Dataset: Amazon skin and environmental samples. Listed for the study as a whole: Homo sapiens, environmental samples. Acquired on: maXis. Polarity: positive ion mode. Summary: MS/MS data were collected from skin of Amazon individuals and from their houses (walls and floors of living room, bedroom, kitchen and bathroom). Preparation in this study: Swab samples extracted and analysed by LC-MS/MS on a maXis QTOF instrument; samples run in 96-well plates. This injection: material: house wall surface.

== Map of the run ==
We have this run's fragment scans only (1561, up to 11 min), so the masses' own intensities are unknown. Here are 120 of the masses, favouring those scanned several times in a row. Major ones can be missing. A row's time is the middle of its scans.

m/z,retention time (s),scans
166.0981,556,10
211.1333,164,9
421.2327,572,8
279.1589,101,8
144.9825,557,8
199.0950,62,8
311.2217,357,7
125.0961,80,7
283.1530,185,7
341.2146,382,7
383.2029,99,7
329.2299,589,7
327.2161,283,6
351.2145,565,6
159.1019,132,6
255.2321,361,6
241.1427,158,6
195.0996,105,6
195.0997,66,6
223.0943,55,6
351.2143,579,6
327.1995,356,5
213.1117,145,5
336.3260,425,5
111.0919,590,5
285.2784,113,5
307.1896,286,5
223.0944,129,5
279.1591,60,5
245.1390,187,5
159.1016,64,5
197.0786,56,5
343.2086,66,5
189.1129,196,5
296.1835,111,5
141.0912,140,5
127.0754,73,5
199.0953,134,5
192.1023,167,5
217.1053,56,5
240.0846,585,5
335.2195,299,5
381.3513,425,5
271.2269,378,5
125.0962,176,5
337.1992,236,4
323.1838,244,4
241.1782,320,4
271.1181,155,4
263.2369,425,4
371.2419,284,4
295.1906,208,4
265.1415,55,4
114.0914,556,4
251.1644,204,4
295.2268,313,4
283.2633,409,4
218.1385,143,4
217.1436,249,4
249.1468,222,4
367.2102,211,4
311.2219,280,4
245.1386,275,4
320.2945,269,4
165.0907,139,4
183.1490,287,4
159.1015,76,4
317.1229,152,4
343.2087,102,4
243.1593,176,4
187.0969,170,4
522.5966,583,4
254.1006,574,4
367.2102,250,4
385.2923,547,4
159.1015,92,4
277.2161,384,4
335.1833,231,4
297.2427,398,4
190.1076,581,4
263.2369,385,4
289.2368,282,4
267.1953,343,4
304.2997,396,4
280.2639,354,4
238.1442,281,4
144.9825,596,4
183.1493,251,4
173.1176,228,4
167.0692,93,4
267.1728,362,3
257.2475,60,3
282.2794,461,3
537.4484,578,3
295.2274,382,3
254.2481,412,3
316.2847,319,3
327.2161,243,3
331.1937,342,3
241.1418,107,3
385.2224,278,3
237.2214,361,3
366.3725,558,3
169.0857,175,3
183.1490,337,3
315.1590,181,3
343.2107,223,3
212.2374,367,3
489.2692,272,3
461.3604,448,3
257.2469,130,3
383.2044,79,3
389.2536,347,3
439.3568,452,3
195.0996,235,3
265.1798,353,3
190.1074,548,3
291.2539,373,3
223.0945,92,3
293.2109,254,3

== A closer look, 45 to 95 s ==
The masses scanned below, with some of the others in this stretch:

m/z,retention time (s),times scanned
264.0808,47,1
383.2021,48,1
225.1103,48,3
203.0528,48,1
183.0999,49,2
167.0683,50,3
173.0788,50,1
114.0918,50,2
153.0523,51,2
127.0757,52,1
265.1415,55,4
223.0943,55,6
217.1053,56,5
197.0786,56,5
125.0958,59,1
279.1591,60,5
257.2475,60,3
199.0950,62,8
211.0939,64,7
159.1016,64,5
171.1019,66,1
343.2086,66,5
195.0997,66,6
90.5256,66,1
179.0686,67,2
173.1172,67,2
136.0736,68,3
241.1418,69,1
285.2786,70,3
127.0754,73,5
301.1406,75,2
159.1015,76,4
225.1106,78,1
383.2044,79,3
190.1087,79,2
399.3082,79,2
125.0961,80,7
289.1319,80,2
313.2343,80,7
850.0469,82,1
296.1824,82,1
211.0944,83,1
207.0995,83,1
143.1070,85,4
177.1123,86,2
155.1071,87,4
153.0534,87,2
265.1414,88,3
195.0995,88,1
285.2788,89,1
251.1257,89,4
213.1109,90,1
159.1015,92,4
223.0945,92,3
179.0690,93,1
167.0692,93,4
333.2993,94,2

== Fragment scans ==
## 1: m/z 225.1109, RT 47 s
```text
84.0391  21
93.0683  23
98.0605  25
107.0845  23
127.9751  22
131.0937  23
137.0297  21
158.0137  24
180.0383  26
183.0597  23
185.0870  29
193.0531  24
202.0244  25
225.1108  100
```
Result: Ion formula probably C12H17O4+. The call may need more than this one scan. Some main peaks are unassigned, so the spectrum may be mixed.

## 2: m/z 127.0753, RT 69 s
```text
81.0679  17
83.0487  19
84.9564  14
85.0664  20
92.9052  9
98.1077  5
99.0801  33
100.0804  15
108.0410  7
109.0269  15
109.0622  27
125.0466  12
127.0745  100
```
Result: Ion formula probably C7H11O2+. This scan alone may not settle the call.

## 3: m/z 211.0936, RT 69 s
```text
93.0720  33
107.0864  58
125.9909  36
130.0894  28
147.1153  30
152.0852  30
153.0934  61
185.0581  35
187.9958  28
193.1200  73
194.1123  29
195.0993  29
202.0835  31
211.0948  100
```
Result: Ion formula probably C9H16NaO4+. This scan alone may not settle the call. Some main peaks are unassigned, so the spectrum may be mixed.

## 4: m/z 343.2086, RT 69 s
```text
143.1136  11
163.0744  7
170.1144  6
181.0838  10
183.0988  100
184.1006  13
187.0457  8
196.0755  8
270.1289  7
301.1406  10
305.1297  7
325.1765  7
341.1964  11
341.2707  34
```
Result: Ion formula probably C16H32NaO6+. This scan alone may not settle the call. Estimated probability 0.81.
Peaks: 163.0744 C10H11O2+; 181.0838 C8H14NaO3+; 183.0988 C8H16NaO3+

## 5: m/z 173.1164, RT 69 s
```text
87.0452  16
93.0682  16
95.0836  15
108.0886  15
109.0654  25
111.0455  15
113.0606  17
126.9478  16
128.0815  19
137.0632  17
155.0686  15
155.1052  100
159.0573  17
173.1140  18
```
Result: Ion formula probably C9H17O3+. This scan alone may not settle the call. Some main peaks are unassigned, so the spectrum may be mixed.

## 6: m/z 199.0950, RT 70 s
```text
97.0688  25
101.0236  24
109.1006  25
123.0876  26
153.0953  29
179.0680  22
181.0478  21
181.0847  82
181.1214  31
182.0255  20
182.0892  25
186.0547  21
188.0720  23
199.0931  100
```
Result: Ion formula probably C8H16NaO4+. Another ion of the same compound would help confirm this. Some main peaks are unassigned, so the spectrum may be mixed.

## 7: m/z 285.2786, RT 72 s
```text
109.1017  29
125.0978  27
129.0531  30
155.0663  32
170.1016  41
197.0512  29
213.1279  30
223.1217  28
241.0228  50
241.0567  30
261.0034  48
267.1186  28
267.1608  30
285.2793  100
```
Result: Ion formula probably C18H37O2+. This scan alone may not settle the call. Some main peaks are unassigned, so the spectrum may be mixed.

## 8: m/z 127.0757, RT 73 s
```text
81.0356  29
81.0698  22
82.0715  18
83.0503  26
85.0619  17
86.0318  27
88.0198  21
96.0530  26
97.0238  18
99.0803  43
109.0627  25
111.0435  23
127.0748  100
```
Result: Likely formula C7H10O2 ([M+H]+, ion C7H11O2+).

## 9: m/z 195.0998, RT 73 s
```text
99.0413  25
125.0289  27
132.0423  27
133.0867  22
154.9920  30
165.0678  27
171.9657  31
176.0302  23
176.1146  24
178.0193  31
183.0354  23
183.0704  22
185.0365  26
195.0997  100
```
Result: The ion is C9H16NaO3+. Another ion of the same compound would help confirm this. Some main peaks are unassigned, so the spectrum may be mixed.

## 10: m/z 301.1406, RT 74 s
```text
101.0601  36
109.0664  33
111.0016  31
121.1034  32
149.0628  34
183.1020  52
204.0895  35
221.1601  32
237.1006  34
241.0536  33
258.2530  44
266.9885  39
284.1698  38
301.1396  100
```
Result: Ion formula probably C16H22NaO4+. This scan alone may not settle the call. Some main peaks are unassigned, so the spectrum may be mixed.

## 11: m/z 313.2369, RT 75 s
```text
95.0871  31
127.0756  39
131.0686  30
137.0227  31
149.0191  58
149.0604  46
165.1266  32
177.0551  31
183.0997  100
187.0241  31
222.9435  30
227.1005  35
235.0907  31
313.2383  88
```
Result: Ion formula probably C18H33O4+. The call may need more than this one scan. Some main peaks are unassigned, so the spectrum may be mixed.

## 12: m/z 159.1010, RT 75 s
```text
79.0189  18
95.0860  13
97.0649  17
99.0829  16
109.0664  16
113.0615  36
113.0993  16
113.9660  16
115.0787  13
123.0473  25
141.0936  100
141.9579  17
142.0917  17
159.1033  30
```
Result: The ion is C8H15O3+. This scan alone may not settle the call.

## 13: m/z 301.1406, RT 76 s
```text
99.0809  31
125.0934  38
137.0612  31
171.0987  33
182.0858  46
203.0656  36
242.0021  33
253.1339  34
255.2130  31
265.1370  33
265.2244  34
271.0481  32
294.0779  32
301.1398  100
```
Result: Ion formula probably C16H22NaO4+. This scan alone may not settle the call. Some main peaks are unassigned, so the spectrum may be mixed.

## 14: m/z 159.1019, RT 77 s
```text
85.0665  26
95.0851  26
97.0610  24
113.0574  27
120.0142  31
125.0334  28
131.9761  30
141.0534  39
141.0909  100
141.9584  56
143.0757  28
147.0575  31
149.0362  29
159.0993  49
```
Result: The ion is C8H15O3+. Some main peaks are unassigned, so the spectrum may be mixed.

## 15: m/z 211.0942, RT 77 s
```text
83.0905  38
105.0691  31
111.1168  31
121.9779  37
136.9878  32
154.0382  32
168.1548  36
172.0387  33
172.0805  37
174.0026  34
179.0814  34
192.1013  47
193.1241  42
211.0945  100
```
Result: Ion formula probably C9H16NaO4+. Another ion of the same compound would help confirm this. Some main peaks are unassigned, so the spectrum may be mixed.

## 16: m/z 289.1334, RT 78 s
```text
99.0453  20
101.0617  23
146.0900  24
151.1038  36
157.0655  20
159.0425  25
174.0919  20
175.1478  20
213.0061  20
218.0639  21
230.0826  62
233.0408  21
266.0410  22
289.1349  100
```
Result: Not annotated.

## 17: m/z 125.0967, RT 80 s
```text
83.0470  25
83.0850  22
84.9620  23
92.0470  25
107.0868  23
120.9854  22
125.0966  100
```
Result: Likely formula C8H12O ([M+H]+, ion C8H13O+).

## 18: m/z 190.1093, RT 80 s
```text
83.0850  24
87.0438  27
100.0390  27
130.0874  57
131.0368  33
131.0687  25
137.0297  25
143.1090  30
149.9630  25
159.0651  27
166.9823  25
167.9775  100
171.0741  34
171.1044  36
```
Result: Losses from the precursor: C2H4O2 to 130.0874. By mass alone: 83.0850 C6H11+.

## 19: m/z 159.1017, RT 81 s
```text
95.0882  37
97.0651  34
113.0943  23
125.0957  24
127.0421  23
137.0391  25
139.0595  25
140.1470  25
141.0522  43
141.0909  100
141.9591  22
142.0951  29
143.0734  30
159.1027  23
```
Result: The ion is C8H15O3+. Some main peaks are unassigned, so the spectrum may be mixed.

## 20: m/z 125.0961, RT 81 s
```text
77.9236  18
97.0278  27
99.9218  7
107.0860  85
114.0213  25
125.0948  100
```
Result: Likely formula C8H12O ([M+H]+, ion C8H13O+). Estimated probability 0.87.
Peaks: 107.0860 C8H11+; 125.0948 precursor

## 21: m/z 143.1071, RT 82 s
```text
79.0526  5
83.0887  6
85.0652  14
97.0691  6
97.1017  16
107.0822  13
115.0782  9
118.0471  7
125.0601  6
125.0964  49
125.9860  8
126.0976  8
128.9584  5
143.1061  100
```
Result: Likely formula C8H14O2 ([M+H]+, ion C8H15O2+). This scan alone may not settle the call. Estimated probability 0.71.
Possible structures for C8H14O2 [M+H]+ (probability): CCCC1CCCC(=O)O1 21%; 6,7-dimethyloxepan-2-one, CC1CCCC(=O)OC1C 10%; gamma-Octanolactone, CCCCC1CCC(=O)O1 9%; 7-ethyloxepan-2-one, CCC1CCCCC(=O)O1 4%; not listed 56%
Peaks: 85.0652 C5H9O+; 97.1017 C7H13+; 125.0964 C8H13O+; 143.1061 precursor

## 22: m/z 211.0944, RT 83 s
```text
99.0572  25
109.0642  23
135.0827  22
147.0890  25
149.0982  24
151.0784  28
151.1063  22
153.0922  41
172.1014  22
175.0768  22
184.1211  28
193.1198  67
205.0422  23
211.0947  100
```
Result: Ion formula probably C9H16NaO4+. Another ion of the same compound would help confirm this. Some main peaks are unassigned, so the spectrum may be mixed.

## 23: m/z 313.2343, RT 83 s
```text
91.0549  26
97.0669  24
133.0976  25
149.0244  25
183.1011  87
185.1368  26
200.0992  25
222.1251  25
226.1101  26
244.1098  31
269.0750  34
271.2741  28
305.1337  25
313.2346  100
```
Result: By mass alone: 91.0549 C7H7+.

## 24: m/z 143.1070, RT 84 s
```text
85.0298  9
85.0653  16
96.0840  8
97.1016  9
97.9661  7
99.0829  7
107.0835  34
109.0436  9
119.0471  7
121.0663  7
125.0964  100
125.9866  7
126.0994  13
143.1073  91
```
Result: Likely formula C8H14O2 ([M+H]+, ion C8H15O2+). This scan alone may not settle the call. Estimated probability 0.80.
Possible structures for C8H14O2 [M+H]+ (probability): CCCC1CCCC(=O)O1 21%; 4,6-dimethyloxepan-2-one, CC1COC(=O)CC(C)C1 11%; gamma-Octanolactone, CCCCC1CCC(=O)O1 7%; not listed 61%
Peaks: 85.0653 C5H9O+; 97.1016 C7H13+; 125.0964 C8H13O+; 143.1073 precursor

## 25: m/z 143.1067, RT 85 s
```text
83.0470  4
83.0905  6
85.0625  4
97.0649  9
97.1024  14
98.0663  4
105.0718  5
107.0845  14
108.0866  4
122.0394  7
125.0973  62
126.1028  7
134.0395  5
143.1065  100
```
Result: The ion is C8H15O2+. This scan alone may not settle the call.

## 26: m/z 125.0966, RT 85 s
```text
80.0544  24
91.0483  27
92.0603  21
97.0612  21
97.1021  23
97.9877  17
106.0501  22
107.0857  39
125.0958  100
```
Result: Ion formula probably C8H13O+.

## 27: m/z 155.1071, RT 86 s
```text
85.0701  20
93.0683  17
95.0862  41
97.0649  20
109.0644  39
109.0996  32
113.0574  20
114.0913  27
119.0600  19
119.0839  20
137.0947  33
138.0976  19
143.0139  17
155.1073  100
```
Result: The ion is C9H15O2+. This scan alone may not settle the call.

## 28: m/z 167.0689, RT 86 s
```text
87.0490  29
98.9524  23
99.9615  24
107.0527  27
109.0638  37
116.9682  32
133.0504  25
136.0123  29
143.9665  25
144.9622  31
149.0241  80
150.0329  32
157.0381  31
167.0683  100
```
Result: No annotation.

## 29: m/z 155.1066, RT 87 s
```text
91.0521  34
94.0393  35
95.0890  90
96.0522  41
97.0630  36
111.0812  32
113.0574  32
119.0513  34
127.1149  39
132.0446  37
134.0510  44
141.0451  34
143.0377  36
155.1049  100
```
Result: By mass alone: 111.0812 C7H11O+.

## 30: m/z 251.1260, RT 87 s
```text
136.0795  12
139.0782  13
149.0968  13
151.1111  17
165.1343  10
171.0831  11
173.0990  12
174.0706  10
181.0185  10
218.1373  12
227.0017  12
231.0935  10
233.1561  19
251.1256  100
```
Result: Ion formula probably C12H20NaO4+. This scan alone may not settle the call.

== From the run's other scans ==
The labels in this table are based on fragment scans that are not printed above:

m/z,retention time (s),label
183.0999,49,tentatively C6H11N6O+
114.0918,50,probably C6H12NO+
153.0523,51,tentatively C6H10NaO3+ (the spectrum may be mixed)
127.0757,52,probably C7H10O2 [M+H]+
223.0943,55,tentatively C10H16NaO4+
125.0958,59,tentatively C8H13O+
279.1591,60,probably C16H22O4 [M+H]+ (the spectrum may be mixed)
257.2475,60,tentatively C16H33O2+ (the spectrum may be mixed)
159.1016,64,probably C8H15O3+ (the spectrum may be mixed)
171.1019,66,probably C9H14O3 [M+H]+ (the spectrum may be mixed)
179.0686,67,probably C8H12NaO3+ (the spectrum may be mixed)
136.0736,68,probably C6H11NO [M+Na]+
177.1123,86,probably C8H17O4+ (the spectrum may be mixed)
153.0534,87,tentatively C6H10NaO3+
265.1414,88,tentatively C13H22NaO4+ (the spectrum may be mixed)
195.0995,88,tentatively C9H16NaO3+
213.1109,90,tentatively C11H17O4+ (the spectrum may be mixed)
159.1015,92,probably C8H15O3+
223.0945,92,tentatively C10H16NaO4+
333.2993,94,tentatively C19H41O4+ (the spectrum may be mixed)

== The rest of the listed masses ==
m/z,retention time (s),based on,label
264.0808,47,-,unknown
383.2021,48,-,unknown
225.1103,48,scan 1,tentatively C12H17O4+ (the spectrum may be mixed)
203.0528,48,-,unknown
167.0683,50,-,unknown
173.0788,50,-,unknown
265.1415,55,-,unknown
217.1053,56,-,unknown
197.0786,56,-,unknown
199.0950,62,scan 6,tentatively C8H16NaO4+ (the spectrum may be mixed)
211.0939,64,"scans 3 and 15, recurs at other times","tentatively C9H16NaO4+ (the spectrum may be mixed) (perhaps background, or a peak's tail)"
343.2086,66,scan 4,tentatively C16H32NaO6+
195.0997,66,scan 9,probably C9H16NaO3+ (the spectrum may be mixed)
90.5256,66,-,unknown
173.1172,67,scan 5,tentatively C9H17O3+ (the spectrum may be mixed)
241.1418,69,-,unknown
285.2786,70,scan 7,tentatively C18H37O2+ (the spectrum may be mixed)
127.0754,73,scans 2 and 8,probably C7H10O2 [M+H]+
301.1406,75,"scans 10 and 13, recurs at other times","tentatively C16H22NaO4+ (the spectrum may be mixed) (perhaps background, or a peak's tail)"
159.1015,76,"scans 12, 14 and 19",probably C8H15O3+
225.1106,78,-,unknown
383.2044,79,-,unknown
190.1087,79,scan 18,unknown
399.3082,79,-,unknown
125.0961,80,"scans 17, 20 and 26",probably C8H12O [M+H]+
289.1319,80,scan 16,unknown
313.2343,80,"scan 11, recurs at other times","tentatively C18H33O4+ (the spectrum may be mixed) (perhaps background, or a peak's tail)"
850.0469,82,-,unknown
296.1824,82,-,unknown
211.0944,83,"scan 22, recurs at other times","tentatively C9H16NaO4+ (the spectrum may be mixed) (perhaps background, or a peak's tail)"
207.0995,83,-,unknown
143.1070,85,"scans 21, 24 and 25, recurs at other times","probably C8H14O2 [M+H]+ (perhaps background, or a peak's tail)"
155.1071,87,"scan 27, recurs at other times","probably C9H15O2+ (perhaps background, or a peak's tail)"
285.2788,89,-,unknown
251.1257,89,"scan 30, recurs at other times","tentatively C12H20NaO4+ (perhaps background, or a peak's tail)"
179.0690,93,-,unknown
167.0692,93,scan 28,unknown